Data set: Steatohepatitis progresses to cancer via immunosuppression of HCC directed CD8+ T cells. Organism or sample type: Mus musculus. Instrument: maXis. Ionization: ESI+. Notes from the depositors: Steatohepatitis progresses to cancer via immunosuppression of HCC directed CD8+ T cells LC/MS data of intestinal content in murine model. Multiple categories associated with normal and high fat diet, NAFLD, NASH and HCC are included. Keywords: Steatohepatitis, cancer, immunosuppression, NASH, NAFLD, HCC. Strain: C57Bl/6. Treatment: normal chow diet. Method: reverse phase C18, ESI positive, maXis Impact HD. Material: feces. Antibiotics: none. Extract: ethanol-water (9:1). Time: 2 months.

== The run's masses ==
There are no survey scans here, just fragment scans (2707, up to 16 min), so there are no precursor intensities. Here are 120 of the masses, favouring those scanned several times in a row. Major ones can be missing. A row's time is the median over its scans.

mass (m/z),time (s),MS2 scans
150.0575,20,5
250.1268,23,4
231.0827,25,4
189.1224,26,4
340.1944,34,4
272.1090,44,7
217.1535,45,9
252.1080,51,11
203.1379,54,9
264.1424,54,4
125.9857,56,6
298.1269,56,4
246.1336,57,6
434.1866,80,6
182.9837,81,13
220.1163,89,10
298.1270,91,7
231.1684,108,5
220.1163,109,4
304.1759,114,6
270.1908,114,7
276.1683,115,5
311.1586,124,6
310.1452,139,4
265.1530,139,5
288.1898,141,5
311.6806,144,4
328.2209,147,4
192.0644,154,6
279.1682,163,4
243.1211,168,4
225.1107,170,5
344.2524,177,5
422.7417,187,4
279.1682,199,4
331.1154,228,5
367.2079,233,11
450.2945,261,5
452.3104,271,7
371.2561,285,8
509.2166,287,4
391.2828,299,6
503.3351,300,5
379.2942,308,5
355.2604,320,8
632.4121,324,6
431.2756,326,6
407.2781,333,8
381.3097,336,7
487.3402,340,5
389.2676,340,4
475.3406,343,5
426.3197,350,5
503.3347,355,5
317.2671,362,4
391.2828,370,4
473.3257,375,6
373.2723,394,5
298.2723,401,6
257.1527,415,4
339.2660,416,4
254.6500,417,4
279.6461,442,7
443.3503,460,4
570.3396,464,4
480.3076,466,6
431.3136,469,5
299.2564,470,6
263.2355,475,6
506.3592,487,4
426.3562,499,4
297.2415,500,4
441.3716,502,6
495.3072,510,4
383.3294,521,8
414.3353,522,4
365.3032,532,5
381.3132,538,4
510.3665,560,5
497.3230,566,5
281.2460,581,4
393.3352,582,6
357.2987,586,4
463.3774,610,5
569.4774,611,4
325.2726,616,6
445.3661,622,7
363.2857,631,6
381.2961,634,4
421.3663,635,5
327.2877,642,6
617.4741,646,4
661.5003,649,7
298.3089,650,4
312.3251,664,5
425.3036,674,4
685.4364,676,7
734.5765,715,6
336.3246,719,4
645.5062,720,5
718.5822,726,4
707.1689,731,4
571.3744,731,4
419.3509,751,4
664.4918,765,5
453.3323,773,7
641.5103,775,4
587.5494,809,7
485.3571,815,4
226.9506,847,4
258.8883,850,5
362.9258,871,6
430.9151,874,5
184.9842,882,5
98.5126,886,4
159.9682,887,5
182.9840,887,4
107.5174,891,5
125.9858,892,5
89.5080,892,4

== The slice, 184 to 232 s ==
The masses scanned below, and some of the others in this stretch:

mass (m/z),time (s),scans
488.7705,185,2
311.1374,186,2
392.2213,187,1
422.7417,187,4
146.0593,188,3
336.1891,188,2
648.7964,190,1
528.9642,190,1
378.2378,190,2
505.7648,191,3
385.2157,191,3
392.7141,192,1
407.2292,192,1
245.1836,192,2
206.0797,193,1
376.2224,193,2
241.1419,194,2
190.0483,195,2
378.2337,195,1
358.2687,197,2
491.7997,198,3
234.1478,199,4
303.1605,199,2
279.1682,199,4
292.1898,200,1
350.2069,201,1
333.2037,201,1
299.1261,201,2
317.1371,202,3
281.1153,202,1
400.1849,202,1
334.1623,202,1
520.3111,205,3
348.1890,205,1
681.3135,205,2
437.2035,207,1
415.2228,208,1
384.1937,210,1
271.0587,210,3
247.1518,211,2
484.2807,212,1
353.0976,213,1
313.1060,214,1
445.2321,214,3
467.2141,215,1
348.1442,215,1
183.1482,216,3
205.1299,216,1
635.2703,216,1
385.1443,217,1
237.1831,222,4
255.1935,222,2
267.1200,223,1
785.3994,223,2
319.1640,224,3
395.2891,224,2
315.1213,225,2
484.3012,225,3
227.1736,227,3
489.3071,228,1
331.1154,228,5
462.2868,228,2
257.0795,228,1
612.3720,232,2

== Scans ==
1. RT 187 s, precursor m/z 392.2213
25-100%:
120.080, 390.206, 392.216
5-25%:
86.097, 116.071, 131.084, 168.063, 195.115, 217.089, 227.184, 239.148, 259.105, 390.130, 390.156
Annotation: By mass alone: 120.080 C8H10N+, 116.071 C5H10NO2+, 86.097 C5H12N+. Possible markers: 120.080 (phenylalanine immonium), 86.097 (leucine or isoleucine immonium). No confident formula. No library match.

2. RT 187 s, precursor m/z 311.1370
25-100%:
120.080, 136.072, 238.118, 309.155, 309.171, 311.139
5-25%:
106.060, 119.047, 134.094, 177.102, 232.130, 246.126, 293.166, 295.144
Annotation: Ion formula probably C18H19N2O3+. This scan alone may not settle the call.

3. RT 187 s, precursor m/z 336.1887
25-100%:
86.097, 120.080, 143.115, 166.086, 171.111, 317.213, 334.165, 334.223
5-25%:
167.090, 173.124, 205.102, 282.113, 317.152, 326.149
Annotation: Ion formula probably C17H26N3O4+.

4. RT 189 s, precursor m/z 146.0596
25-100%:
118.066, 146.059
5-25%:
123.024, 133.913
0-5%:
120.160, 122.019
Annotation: Ion formula C9H8NO+; adduct and structure open.
Peak formulas, by exact mass:
m/z 118.066 C8H8N+
m/z 146.059 C9H8NO+ (precursor)

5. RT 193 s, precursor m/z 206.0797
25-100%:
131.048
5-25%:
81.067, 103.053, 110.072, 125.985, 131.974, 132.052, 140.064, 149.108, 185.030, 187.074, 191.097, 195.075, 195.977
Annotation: Neutral losses: C2H5NO2 to 131.048. Tentative formulas, best first: C11H12NO3+, score 0.72. If right, neutral C11H11NO3, [M+H]+. Under C11H12NO3+: assigned product ions: 131.048 C9H7O+, 103.053 C8H7+. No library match.

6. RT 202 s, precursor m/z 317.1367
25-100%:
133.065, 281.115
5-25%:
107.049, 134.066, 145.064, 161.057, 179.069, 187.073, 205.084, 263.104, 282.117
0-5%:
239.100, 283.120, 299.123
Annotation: Likely formula C18H20O5 ([M+H]+, ion C18H21O5+).
Peak formulas, by exact mass:
m/z 107.049 C7H7O+
m/z 133.065 C9H9O+
m/z 145.064 C10H9O+
m/z 179.069 C10H11O3+
m/z 205.084 C12H13O3+
m/z 263.104 C18H15O2+
m/z 281.115 C18H17O3+

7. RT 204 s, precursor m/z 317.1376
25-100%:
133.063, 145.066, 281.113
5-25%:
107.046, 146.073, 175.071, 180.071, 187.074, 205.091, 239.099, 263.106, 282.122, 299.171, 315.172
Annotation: Likely formula C18H20O5 ([M+H]+, ion C18H21O5+).

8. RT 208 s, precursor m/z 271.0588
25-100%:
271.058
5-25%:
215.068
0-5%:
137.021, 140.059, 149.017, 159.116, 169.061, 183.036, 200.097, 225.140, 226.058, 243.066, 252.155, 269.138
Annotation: No confident formula. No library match.

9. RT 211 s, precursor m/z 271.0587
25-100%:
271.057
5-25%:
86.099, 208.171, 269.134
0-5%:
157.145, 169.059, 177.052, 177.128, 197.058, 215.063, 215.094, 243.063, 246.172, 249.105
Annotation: Ion formula probably C15H11O5+.

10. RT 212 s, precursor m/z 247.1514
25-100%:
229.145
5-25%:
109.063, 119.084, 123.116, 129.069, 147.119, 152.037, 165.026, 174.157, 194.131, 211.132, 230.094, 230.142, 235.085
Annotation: Ion formula probably C12H23O5+. This scan alone may not settle the call.
Peak formulas, by exact mass:
m/z 119.084 C9H11+
m/z 123.116 C9H15+
m/z 129.069 C10H9+
m/z 211.132 C12H19O3+
m/z 229.145 C12H21O4+

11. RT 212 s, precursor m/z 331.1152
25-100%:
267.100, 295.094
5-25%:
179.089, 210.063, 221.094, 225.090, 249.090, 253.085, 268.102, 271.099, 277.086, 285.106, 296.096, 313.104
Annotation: Likely formula C18H18O6 ([M+H]+, ion C18H19O6+).
Possible structures for C18H18O6 [M+H]+ (probability):
0.25 O=C(O)CCc1ccc(O)c(-c2cc(CCC(=O)O)ccc2O)c1
0.08 O=C(O)CCc1ccc(Oc2cc(CCC(=O)O)ccc2O)cc1
0.67 not listed
Peak formulas, by exact mass:
m/z 221.094 C16H13O+
m/z 225.090 C15H13O2+
m/z 249.090 C17H13O2+
m/z 253.085 C16H13O3+
m/z 267.100 C17H15O3+
m/z 277.086 C18H13O3+
m/z 295.094 C18H15O4+
m/z 313.104 C18H17O5+

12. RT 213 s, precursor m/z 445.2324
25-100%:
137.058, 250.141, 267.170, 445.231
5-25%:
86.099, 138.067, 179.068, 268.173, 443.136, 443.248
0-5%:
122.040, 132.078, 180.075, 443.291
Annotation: Likely formula C24H32N2O6 ([M+H]+, ion C24H33N2O6+).
Possible structures for C24H32N2O6 [M+H]+ (probability):
0.38 JBIR-94, COc1cc(CCC(=O)NCCCCNC(=O)CCc2ccc(O)c(OC)c2)ccc1O
0.62 not listed
Peak formulas, by exact mass:
m/z 137.058 C8H9O2+
m/z 250.141 C14H20NO3+
m/z 267.170 C14H23N2O3+
m/z 445.231 C24H33N2O6+ (precursor)

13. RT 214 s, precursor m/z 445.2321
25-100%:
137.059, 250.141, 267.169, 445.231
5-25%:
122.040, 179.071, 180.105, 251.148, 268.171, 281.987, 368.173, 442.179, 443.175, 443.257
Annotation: Likely formula C24H32N2O6 ([M+H]+, ion C24H33N2O6+).
Possible structures for C24H32N2O6 [M+H]+ (probability):
0.44 JBIR-94, COc1cc(CCC(=O)NCCCCNC(=O)CCc2ccc(O)c(OC)c2)ccc1O
0.56 not listed
Peak formulas, by exact mass:
m/z 137.059 C8H9O2+
m/z 179.071 C10H11O3+
m/z 250.141 C14H20NO3+
m/z 251.148 C11H23O6+
m/z 267.169 C14H23N2O3+
m/z 445.231 C24H33N2O6+ (precursor)

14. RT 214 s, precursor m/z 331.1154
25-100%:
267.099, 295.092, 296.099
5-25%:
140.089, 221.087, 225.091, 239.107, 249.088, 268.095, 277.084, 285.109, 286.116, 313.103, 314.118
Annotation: Likely formula C18H18O6 ([M+H]+, ion C18H19O6+).

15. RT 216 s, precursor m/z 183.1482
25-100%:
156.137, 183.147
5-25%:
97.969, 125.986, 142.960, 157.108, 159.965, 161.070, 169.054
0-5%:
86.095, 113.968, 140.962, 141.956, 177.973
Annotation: Likely formula C10H18N2O ([M+H]+, ion C10H19N2O+).
Peak formulas, by exact mass:
m/z 86.095 C5H12N+
m/z 156.137 C9H18NO+
m/z 183.147 C10H19N2O+ (precursor)

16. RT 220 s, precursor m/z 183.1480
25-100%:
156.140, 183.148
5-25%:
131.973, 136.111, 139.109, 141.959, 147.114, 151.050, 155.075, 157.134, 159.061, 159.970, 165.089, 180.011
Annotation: Ion formula C10H19N2O+; adduct and structure open. This scan alone may not settle the call. Much of the strong signal is not assigned to this ion.

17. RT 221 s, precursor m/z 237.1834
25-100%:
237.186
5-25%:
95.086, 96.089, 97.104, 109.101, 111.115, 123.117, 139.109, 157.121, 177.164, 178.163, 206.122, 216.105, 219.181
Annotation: Neutral losses: C2H4O2 to 177.164. By mass alone: 123.117 C9H15+, 111.115 C8H15+, 109.101 C8H13+. No confident formula. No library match.

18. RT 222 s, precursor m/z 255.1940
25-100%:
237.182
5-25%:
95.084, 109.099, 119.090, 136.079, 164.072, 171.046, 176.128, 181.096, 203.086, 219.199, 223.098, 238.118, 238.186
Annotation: Ion formula probably C15H27O3+.

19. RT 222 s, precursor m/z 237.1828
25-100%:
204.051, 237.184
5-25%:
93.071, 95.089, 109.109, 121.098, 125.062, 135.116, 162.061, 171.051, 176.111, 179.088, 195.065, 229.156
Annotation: Ion formula C15H25O2+; adduct and structure open. This scan alone may not settle the call. Much of the strong signal is not assigned to this ion.

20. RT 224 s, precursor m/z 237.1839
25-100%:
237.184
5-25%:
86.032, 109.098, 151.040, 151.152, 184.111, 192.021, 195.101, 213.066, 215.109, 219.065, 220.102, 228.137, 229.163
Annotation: Ion formula probably C15H25O2+. This scan alone may not settle the call. Much of the strong signal is not assigned to this ion.

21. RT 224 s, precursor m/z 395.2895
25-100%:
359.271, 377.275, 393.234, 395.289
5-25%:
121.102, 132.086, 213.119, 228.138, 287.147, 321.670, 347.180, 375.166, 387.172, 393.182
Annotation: Ion formula probably C22H39N2O4+. This scan alone may not settle the call.

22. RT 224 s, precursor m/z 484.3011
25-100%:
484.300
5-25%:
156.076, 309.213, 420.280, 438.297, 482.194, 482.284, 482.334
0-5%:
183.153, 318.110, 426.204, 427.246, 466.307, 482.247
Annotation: Neutral losses: CH2O2 to 438.297. No confident formula. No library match.

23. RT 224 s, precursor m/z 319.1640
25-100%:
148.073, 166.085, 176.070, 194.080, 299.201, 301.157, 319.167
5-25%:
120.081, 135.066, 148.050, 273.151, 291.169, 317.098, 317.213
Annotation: Ion formula probably C17H23N2O4+.
Possible structures for C17H22N2O4 [M+H]+ (probability):
0.37 CCc1c(Cc2[nH]c(C(=O)O)c(C)c2CC)[nH]c(C(=O)O)c1C
0.63 not listed
Peak formulas, by exact mass:
m/z 120.081 C8H10N+
m/z 135.066 C5H11O4+
m/z 166.085 C9H12NO2+
m/z 176.070 C10H10NO2+
m/z 194.080 C10H12NO3+
m/z 291.169 C16H23N2O3+
m/z 319.167 C17H23N2O4+ (precursor)

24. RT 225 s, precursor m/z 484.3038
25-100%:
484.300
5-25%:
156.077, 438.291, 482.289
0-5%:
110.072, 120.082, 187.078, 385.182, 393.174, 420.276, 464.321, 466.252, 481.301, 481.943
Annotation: No confident formula. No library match.

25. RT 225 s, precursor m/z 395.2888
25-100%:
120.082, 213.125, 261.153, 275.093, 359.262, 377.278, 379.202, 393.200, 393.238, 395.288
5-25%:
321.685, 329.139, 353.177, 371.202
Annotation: Ion formula probably C22H39N2O4+. This scan alone may not settle the call. Much of the strong signal is not assigned to this ion.

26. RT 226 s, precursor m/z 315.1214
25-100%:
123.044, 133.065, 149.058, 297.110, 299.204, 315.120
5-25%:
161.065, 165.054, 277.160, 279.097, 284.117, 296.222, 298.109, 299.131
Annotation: Neutral losses: H2O to 297.110. No confident formula. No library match.

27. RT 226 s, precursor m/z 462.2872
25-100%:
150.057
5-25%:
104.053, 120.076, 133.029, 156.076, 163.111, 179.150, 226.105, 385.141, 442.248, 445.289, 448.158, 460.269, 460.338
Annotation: Tentative formulas, best first: C23H44NO6S+, score 0.22. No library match.

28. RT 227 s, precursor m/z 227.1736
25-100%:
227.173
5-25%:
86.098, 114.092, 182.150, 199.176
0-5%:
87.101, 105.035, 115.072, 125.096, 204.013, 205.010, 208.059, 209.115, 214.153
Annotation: Possibly a dimer of the ion at 114.092. No confident formula. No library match.

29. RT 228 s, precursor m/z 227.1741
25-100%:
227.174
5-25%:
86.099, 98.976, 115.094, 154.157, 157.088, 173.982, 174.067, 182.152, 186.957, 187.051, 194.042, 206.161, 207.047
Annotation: Ion formula probably C12H23N2O2+. The call may need more than this one scan.

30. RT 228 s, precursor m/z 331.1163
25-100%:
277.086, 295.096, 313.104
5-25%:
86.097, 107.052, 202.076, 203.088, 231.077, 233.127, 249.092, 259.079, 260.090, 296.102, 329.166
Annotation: Neutral losses: H2O to 313.104, 2 H2O to 295.096, 3 H2O to 277.086, C5H7NO3 to 202.076. By mass alone: 86.097 C5H12N+. No confident formula. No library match.

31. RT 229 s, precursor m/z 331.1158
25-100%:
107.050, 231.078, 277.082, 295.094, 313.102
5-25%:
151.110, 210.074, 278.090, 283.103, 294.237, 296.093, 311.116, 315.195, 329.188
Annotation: Ion formula probably C18H19O6+.

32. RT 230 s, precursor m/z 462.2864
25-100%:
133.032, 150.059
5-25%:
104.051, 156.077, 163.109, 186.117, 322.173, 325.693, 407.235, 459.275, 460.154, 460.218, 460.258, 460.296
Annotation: No confident formula. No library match.

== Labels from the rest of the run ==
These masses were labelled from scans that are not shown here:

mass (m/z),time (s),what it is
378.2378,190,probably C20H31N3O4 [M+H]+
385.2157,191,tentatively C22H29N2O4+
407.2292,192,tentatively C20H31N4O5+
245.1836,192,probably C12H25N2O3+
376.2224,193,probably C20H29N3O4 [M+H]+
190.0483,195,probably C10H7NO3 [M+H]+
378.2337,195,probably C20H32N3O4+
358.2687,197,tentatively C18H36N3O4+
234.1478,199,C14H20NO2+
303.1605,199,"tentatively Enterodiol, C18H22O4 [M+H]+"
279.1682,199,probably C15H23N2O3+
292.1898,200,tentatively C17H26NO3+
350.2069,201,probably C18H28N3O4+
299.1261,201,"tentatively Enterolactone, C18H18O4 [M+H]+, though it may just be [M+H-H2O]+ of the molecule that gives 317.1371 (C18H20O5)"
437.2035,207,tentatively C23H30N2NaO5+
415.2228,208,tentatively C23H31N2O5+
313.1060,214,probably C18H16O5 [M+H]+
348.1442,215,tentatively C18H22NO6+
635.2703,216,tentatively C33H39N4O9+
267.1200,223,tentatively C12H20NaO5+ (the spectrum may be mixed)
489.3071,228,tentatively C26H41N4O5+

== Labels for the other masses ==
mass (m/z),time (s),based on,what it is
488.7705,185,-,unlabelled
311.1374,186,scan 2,tentatively C18H19N2O3+
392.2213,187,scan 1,unlabelled
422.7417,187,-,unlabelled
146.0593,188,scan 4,C9H8NO+
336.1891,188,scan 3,tentatively C17H26N3O4+
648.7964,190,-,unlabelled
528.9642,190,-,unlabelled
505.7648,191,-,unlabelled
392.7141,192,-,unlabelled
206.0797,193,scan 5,unlabelled
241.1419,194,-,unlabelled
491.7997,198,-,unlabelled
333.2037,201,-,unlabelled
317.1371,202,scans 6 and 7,probably C18H20O5 [M+H]+
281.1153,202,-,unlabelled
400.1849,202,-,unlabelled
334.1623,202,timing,probably [M+NH4]+ of the molecule that gives 317.1371 (C18H20O5)
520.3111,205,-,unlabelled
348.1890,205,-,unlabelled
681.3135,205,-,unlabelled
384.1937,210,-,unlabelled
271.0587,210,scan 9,tentatively C15H11O5+
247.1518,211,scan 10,tentatively C12H23O5+
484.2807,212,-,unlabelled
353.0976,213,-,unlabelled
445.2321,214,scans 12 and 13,probably C24H32N2O6 [M+H]+
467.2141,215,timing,probably [M+Na]+ of the molecule that gives 445.2321 (C24H32N2O6)
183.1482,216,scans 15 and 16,probably C10H18N2O [M+H]+
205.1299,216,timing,probably [M+Na]+ of the molecule that gives 183.1482 (C10H18N2O)
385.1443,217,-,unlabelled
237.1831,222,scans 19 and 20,probably C15H25O2+ (the spectrum may be mixed)
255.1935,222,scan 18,tentatively C15H27O3+
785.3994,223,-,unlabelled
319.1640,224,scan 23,tentatively C17H23N2O4+
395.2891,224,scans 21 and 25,tentatively C22H39N2O4+
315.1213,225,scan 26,unlabelled
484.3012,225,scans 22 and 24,unlabelled
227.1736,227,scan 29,tentatively C12H23N2O2+
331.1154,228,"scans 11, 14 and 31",probably C18H18O6 [M+H]+
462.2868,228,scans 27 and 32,unlabelled
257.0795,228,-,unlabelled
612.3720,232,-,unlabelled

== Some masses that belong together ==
- At 202 s, 2 masses probably come from one molecule, C18H20O5: 317.1371 [M+H]+ and 334.1623 [M+NH4]+.
- At 214 s, 2 masses probably come from one molecule, C24H32N2O6: 445.2321 [M+H]+ and 467.2141 [M+Na]+.
- At 216 s, 2 masses probably come from one molecule, C10H18N2O: 183.1482 [M+H]+ and 205.1299 [M+Na]+.